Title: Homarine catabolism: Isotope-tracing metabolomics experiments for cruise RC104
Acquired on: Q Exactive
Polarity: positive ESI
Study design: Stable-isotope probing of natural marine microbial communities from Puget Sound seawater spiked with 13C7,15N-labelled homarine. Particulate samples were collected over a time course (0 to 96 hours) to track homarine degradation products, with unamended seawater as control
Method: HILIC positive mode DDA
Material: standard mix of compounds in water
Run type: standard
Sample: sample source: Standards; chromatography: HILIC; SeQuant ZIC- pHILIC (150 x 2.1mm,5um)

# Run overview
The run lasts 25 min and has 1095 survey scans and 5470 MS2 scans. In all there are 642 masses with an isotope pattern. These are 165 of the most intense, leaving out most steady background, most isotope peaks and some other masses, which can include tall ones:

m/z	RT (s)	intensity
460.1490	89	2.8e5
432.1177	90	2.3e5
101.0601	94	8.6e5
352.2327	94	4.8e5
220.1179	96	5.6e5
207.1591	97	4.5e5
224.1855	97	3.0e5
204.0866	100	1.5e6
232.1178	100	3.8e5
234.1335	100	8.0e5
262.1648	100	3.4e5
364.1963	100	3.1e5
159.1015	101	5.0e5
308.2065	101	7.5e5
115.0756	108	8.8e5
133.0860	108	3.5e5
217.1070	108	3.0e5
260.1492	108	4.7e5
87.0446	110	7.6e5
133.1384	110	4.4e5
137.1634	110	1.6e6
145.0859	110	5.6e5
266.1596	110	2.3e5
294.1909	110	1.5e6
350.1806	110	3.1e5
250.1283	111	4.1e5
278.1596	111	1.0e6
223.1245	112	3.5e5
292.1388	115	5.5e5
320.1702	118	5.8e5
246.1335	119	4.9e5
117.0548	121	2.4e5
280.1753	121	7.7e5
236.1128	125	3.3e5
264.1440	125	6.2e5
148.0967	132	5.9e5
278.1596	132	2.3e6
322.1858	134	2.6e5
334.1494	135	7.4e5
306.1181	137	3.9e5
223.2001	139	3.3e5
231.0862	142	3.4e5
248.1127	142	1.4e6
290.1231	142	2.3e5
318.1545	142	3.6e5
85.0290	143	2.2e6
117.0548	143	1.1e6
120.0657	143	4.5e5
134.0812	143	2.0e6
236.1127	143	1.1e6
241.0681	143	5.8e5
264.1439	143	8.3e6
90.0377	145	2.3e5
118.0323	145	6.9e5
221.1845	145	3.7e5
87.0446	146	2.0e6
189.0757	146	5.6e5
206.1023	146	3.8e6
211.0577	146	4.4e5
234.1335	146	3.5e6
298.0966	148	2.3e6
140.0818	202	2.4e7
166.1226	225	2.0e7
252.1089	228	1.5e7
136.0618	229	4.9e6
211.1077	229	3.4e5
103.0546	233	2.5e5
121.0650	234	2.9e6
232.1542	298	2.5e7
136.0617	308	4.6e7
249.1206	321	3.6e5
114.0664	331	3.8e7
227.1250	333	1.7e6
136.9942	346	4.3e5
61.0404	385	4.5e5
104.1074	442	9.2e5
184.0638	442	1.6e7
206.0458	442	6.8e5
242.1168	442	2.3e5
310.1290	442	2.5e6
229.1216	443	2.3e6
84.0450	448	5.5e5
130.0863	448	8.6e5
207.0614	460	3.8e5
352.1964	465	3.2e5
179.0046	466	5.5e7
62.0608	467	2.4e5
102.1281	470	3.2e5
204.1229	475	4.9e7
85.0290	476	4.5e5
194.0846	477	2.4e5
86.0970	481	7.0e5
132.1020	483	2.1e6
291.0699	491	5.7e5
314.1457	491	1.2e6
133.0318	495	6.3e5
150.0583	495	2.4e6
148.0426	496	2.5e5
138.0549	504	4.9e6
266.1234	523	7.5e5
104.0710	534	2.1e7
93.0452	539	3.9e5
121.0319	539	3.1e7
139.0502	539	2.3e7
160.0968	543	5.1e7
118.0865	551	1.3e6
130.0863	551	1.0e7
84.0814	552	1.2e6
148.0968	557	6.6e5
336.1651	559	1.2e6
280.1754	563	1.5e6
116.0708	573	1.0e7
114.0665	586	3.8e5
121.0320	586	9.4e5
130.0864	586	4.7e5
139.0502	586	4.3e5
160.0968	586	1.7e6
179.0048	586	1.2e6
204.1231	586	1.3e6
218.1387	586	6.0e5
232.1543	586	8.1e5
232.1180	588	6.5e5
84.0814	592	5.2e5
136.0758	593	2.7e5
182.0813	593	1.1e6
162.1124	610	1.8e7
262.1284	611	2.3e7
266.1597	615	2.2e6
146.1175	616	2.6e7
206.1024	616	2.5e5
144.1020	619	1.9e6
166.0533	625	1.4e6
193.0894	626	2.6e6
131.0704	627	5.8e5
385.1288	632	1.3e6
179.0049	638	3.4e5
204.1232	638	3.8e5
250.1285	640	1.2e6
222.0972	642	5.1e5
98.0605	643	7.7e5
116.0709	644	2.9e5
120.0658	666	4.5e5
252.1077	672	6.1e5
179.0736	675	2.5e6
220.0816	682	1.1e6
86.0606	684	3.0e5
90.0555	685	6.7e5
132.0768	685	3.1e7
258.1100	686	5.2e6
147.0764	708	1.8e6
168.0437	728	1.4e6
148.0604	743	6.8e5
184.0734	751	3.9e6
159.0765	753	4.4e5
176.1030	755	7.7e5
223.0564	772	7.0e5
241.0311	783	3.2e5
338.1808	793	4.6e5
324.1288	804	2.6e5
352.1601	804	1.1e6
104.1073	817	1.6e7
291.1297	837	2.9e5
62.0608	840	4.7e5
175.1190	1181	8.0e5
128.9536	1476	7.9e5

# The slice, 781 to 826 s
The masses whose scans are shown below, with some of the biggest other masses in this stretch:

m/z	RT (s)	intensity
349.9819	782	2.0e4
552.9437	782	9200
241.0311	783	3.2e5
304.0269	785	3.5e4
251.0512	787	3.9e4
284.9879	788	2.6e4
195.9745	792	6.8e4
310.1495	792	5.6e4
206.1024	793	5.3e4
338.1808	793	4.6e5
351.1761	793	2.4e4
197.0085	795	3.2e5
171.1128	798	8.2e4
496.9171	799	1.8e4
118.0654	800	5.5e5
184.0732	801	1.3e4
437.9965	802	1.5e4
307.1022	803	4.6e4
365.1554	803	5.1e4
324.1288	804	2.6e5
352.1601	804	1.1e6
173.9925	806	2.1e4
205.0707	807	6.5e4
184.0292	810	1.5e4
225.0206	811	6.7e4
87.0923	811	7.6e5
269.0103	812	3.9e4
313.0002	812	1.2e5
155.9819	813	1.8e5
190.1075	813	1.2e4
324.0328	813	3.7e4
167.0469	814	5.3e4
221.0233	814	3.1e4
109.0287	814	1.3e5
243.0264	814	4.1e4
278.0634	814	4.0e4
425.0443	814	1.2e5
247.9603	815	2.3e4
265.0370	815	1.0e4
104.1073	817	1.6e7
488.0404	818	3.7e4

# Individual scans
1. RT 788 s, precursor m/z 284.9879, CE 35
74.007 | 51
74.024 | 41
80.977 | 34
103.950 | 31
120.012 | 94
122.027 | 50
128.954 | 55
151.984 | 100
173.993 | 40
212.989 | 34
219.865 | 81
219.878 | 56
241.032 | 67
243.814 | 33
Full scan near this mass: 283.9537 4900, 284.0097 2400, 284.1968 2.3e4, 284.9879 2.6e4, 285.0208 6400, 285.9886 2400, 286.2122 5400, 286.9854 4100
Likely inorganic or metal-containing ion. A better scan would help confirm this.

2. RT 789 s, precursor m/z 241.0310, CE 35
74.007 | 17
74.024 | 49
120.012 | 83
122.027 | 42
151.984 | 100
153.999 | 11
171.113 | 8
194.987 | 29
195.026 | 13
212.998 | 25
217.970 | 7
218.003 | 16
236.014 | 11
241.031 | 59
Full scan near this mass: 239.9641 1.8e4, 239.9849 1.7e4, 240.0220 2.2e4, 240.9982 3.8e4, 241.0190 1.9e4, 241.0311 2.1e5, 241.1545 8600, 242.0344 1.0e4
[M+H]+ of C6H12N2O4S2; probably Cystine, NC(CSSCC(N)C(=O)O)C(=O)O or a near isomer. Class: Carboxylic acids and derivatives.
Peak assignments:
- 241.031 C6H13N2O4S2+ precursor
- 195.026 C5H11N2O2S2+
- 153.999 C3H8NO2S2+
- 151.984 C3H6NO2S2+
- 122.027 C3H8NO2S+
- 120.012 C3H6NO2S+
- 74.024 C2H4NO2+
- 74.007 C2H4NS+
Candidates for C6H12N2O4S2 [M+H]+, with the chance of each:
- 44% Cystine, NC(CSSCC(N)C(=O)O)C(=O)O
- 56% other

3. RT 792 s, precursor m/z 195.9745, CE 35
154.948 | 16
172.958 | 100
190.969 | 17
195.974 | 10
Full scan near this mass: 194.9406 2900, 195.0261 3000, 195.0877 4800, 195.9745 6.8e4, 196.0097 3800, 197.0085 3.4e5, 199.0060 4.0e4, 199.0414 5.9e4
Likely inorganic or metal-containing ion.

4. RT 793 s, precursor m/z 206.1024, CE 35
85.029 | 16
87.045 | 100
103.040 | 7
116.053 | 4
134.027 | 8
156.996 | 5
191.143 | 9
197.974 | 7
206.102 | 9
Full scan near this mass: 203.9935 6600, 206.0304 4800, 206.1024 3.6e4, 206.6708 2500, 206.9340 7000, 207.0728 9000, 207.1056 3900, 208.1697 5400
Tentative composition C8H16NO5+. The call may need more than this one scan.
Peak assignments:
- 206.102 C8H16NO5+ precursor
- 103.040 C4H7O3+
- 87.045 C4H7O2+
- 85.029 C4H5O2+

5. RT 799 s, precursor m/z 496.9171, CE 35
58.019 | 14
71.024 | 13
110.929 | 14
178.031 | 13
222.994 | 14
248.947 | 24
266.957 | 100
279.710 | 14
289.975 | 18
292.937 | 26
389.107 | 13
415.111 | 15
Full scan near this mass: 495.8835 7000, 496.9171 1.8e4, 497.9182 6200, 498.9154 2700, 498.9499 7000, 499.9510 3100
Likely inorganic or metal-containing ion. A better scan would help confirm this.

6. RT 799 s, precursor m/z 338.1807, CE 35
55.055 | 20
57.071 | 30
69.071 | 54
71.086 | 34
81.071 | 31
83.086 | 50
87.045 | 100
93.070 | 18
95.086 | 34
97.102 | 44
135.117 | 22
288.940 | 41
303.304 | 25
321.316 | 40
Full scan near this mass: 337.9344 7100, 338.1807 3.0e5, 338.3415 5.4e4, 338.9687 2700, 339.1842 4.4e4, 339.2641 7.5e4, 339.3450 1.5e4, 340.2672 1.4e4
Tentative composition C14H28NO8+. The call may need more than this one scan.
Peak assignments:
- 135.117 C10H15+
- 97.102 C7H13+
- 95.086 C7H11+
- 93.070 C7H9+
- 87.045 C4H7O2+
- 83.086 C6H11+
- 81.071 C6H9+
- 71.086 C5H11+
- 69.071 C5H9+
- 57.071 C4H9+
- 55.055 C4H7+
Candidates for C14H24O8 [M+NH4]+, with the chance of each:
- 47% C=CC(=O)OCCOCCOCCOCCOCCC(=O)O
- 53% other

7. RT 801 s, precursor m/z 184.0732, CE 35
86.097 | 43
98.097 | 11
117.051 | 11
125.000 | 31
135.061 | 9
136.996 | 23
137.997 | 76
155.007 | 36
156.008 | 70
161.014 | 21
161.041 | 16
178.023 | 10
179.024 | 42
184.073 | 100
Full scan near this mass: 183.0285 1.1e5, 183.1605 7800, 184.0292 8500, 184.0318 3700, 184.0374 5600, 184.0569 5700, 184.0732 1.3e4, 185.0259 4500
Losses from the precursor: C3H9N to 125.000, H3PO4 to 86.097. Small ions: 86.097 C5H12N+. The spectrum may be mixed.

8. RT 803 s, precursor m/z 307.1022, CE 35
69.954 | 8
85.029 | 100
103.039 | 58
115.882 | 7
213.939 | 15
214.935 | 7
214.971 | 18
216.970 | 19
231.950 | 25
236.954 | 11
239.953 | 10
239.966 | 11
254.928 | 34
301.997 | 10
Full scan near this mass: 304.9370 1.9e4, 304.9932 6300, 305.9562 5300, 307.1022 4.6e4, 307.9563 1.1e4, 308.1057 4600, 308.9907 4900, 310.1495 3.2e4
Tentative composition C12H19O9+.
Peak assignments:
- 103.039 C4H7O3+
- 85.029 C4H5O2+

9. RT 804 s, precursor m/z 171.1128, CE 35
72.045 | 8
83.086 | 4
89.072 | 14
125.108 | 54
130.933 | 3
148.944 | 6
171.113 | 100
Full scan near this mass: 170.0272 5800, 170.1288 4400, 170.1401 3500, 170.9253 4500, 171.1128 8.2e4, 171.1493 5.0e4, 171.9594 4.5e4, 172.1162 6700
Likely formula C8H14N2O2 ([M+H]+, ion C8H15N2O2+).
Peak assignments:
- 171.113 C8H15N2O2+ precursor
- 125.108 C7H13N2+
- 89.072 C3H9N2O+
- 83.086 C6H11+
- 72.045 C3H6NO+

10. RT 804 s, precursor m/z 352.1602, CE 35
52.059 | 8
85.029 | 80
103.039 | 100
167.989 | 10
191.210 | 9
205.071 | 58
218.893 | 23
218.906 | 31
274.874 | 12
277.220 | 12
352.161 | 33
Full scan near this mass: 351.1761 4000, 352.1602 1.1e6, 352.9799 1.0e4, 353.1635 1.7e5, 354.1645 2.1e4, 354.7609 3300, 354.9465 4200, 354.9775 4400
Small ions: 103.039 C4H7O3+, 85.029 C4H5O2+.

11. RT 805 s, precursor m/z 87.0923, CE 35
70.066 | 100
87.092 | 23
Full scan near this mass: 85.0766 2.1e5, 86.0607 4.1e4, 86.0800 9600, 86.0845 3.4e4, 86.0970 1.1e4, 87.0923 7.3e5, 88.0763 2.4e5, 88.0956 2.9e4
Likely formula C4H10N2 ([M+H]+, ion C4H11N2+).
Peak assignments:
- 87.092 C4H11N2+ precursor
- 70.066 C4H8N+
Candidates for C4H10N2 [M+H]+, with the chance of each:
- 11% 2-methylprop-1-ene-1,1-diamine, CC(C)=C(N)N
- 4% 1-imino-2-methylpropan-2-amine, CC(C)(N)C=N
- 4% but-3-ene-1,1-diamine, C=CCC(N)N
- 4% 2-(methylideneamino)propan-2-amine, C=NC(C)(C)N
- 3% pyrrolidin-3-amine, NC1CCNC1
- 74% other

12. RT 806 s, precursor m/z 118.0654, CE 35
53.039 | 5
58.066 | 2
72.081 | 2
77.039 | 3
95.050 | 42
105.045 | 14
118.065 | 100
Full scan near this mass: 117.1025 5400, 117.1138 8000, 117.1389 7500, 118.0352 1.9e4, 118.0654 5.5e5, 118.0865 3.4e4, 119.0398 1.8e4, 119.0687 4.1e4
Tentative composition C8H8N+.

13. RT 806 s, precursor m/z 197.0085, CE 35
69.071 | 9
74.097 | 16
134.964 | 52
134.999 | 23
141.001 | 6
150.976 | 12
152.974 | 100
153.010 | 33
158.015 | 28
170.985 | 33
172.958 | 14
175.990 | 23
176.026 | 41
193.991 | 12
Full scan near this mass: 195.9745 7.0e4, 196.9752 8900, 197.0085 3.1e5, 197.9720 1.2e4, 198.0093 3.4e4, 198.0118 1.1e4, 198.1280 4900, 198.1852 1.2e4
Likely inorganic or metal-containing ion. A better scan would help confirm this.

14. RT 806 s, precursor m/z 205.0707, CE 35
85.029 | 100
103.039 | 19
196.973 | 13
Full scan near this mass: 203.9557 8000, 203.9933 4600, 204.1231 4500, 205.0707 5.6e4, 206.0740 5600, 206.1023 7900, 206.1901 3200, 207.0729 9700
Tentative composition C8H13O6+.
Peak assignments:
- 103.039 C4H7O3+
- 85.029 C4H5O2+

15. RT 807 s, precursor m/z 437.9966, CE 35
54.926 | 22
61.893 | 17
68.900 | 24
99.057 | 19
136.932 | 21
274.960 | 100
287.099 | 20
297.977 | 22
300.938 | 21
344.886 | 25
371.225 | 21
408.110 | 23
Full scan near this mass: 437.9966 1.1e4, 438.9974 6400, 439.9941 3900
Likely inorganic or metal-containing ion.

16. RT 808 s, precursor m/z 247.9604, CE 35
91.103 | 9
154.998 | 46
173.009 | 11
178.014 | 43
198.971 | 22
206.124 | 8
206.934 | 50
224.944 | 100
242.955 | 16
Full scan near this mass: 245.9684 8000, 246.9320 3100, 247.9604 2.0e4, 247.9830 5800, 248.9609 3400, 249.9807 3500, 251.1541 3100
Likely inorganic or metal-containing ion. A better scan would help confirm this.

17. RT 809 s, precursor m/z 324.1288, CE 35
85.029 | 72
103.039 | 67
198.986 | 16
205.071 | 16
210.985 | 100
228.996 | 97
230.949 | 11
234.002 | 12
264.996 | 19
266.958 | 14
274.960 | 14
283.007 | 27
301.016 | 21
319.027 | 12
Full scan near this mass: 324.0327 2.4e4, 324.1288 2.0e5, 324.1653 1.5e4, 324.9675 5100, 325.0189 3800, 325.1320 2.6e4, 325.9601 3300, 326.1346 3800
Small ions: 103.039 C4H7O3+, 85.029 C4H5O2+.

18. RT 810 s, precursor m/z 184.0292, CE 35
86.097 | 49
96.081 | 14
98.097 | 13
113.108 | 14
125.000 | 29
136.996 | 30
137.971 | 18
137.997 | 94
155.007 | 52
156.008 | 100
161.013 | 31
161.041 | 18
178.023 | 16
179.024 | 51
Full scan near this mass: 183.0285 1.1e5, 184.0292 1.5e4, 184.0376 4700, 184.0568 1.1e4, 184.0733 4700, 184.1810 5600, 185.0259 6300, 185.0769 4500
Probably not a sample metabolite as such: iron adduct ion, FeC6H12N2O+. The spectrum may be mixed.

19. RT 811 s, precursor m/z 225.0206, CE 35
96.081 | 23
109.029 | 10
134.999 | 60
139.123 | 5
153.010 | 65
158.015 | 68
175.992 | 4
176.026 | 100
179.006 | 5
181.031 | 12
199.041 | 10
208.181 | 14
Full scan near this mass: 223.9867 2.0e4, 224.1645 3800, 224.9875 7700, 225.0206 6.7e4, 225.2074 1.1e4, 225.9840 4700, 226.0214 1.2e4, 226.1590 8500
Losses from the precursor: CO2 to 181.031. Small ions: 109.029 C6H5O2+.

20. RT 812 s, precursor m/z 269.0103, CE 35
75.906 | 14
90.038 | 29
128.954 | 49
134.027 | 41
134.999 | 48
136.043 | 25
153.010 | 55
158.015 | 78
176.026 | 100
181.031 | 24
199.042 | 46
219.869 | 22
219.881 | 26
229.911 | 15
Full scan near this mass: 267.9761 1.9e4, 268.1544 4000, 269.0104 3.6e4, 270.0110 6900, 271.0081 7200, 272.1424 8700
Likely metal adduct ion.

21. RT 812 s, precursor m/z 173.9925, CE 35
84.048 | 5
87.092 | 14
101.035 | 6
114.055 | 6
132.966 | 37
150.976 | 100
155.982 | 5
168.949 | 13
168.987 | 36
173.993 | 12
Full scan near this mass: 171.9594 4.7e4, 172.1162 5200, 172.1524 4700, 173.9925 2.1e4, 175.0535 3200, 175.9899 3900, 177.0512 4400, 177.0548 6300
Likely inorganic or metal-containing ion.

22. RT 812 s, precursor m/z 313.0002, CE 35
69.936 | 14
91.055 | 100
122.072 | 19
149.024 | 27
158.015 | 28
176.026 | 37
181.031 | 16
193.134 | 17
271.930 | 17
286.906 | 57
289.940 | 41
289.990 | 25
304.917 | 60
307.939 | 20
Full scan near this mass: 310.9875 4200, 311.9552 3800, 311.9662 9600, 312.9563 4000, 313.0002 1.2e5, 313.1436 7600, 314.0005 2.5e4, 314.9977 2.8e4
Small ions: 149.024 C8H5O3+, 91.055 C7H7+.

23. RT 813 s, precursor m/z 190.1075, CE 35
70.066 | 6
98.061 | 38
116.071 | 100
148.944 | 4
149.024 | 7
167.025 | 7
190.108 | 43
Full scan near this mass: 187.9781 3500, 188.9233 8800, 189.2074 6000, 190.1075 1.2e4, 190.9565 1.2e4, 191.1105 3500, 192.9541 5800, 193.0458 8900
Small ions: 116.071 C5H10NO2+, 98.061 C5H8NO+.

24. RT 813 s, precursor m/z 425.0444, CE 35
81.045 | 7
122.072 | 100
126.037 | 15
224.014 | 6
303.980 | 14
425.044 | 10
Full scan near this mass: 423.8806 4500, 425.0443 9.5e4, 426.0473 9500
Composition C12H19N4O7P2S+; not identified further. Class: Diazines.
Peak assignments:
- 425.044 C12H19N4O7P2S+ precursor
- 126.037 C6H8NS+
- 122.072 C6H8N3+
- 81.045 C4H5N2+

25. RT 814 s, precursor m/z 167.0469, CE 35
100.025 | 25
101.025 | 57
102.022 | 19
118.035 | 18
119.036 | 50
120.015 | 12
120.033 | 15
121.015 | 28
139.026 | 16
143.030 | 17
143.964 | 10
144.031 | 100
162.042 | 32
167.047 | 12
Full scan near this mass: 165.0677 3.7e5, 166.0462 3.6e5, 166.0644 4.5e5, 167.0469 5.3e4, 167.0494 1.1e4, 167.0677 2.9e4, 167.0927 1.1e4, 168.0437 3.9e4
Unassigned. The spectrum may be mixed.

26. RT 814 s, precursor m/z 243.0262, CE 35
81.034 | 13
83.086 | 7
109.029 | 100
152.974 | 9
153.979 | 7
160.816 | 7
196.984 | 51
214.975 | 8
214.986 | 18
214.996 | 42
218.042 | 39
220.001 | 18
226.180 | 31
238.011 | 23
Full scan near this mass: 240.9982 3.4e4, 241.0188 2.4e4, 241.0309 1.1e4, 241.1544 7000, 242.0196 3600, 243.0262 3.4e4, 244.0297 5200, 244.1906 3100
Losses from the precursor: C2H4 to 214.996, C2H6O to 196.984. Small ions: 109.029 C6H5O2+.

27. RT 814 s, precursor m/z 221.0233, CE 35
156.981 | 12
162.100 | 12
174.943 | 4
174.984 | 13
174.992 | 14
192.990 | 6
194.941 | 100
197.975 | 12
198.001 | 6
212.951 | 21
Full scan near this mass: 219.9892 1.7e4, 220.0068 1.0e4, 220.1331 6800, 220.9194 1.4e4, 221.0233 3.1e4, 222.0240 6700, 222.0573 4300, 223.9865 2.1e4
Likely inorganic or metal-containing ion.

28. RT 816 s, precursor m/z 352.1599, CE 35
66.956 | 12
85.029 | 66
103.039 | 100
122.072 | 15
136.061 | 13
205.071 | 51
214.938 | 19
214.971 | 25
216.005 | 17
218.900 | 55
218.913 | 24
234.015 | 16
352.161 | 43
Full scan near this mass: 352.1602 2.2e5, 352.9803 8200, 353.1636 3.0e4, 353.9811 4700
Small ions: 122.072 C6H8N3+, 103.039 C4H7O3+, 85.029 C4H5O2+.

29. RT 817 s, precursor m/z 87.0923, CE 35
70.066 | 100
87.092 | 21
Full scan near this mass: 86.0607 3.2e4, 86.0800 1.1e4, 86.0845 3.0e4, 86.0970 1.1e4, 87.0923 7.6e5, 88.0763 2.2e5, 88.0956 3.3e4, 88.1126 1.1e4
Likely formula C4H10N2 ([M+H]+, ion C4H11N2+).
Peak assignments:
- 87.092 C4H11N2+ precursor
- 70.066 C4H8N+

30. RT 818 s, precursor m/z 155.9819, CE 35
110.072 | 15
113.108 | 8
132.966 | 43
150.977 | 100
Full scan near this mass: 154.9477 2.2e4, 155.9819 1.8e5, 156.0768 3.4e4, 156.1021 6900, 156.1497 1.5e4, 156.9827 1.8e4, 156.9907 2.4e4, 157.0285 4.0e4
Likely inorganic or metal-containing ion.

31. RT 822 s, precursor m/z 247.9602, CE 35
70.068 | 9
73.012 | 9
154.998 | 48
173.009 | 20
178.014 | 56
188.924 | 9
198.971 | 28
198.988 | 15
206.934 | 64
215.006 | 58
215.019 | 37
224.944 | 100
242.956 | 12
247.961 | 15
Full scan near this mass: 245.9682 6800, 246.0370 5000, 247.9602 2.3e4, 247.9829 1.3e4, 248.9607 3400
Likely inorganic or metal-containing ion. A better scan would help confirm this.

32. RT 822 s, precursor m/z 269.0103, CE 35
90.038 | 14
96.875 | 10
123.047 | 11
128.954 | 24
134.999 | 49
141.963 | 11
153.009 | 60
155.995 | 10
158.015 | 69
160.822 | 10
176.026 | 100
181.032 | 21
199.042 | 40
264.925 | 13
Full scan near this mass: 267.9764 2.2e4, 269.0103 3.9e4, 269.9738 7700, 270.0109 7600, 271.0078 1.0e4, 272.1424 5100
Likely metal adduct ion.

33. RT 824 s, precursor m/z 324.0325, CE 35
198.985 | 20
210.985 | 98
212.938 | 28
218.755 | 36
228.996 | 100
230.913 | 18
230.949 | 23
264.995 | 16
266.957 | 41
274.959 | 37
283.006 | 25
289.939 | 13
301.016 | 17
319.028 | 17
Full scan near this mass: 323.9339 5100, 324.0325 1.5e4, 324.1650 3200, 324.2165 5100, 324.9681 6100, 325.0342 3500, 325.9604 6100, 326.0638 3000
Likely inorganic or metal-containing ion.

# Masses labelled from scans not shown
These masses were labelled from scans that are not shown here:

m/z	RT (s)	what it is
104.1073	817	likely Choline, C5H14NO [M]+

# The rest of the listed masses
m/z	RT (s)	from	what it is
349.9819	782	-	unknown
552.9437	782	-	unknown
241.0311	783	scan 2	likely Cystine or an isomer, C6H12N2O4S2 [M+H]+
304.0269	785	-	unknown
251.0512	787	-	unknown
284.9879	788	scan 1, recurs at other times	probably an inorganic or metal-containing ion (perhaps background, or a peak's tail)
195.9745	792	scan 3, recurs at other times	probably an inorganic or metal-containing ion (perhaps background, or a peak's tail)
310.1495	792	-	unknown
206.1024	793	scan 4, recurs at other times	tentatively C8H16NO5+ (perhaps background, or a peak's tail)
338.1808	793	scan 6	tentatively C14H28NO8+
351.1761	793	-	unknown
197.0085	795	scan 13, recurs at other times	probably an inorganic or metal-containing ion (perhaps background, or a peak's tail)
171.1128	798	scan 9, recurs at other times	probably C8H14N2O2 [M+H]+ (perhaps background, or a peak's tail)
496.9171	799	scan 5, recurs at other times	probably an inorganic or metal-containing ion (perhaps background, or a peak's tail)
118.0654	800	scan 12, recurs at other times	tentatively C8H8N+ (perhaps background, or a peak's tail)
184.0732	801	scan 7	unknown
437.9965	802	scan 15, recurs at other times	probably an inorganic or metal-containing ion (perhaps background, or a peak's tail)
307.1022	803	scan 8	tentatively C12H19O9+
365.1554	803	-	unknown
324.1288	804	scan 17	unknown
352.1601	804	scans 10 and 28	unknown
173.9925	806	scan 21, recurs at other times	probably an inorganic or metal-containing ion (perhaps background, or a peak's tail)
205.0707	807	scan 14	tentatively C8H13O6+
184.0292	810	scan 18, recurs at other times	probably an iron adduct ion (perhaps background, or a peak's tail)
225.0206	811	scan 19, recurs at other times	unknown (perhaps background, or a peak's tail)
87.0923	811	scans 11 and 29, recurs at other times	probably C4H10N2 [M+H]+ (perhaps background, or a peak's tail)
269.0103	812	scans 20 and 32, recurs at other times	probably a metal adduct ion (perhaps background, or a peak's tail)
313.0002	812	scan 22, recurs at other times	unknown (perhaps background, or a peak's tail)
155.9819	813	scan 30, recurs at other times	probably an inorganic or metal-containing ion (perhaps background, or a peak's tail)
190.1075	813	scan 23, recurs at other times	unknown (perhaps background, or a peak's tail)
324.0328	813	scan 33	probably an inorganic or metal-containing ion
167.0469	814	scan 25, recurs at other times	unknown (perhaps background, or a peak's tail)
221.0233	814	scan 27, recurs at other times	probably an inorganic or metal-containing ion (perhaps background, or a peak's tail)
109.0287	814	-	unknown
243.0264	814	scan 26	unknown
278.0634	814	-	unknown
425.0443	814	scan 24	C12H19N4O7P2S+
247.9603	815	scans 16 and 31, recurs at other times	probably an inorganic or metal-containing ion (perhaps background, or a peak's tail)
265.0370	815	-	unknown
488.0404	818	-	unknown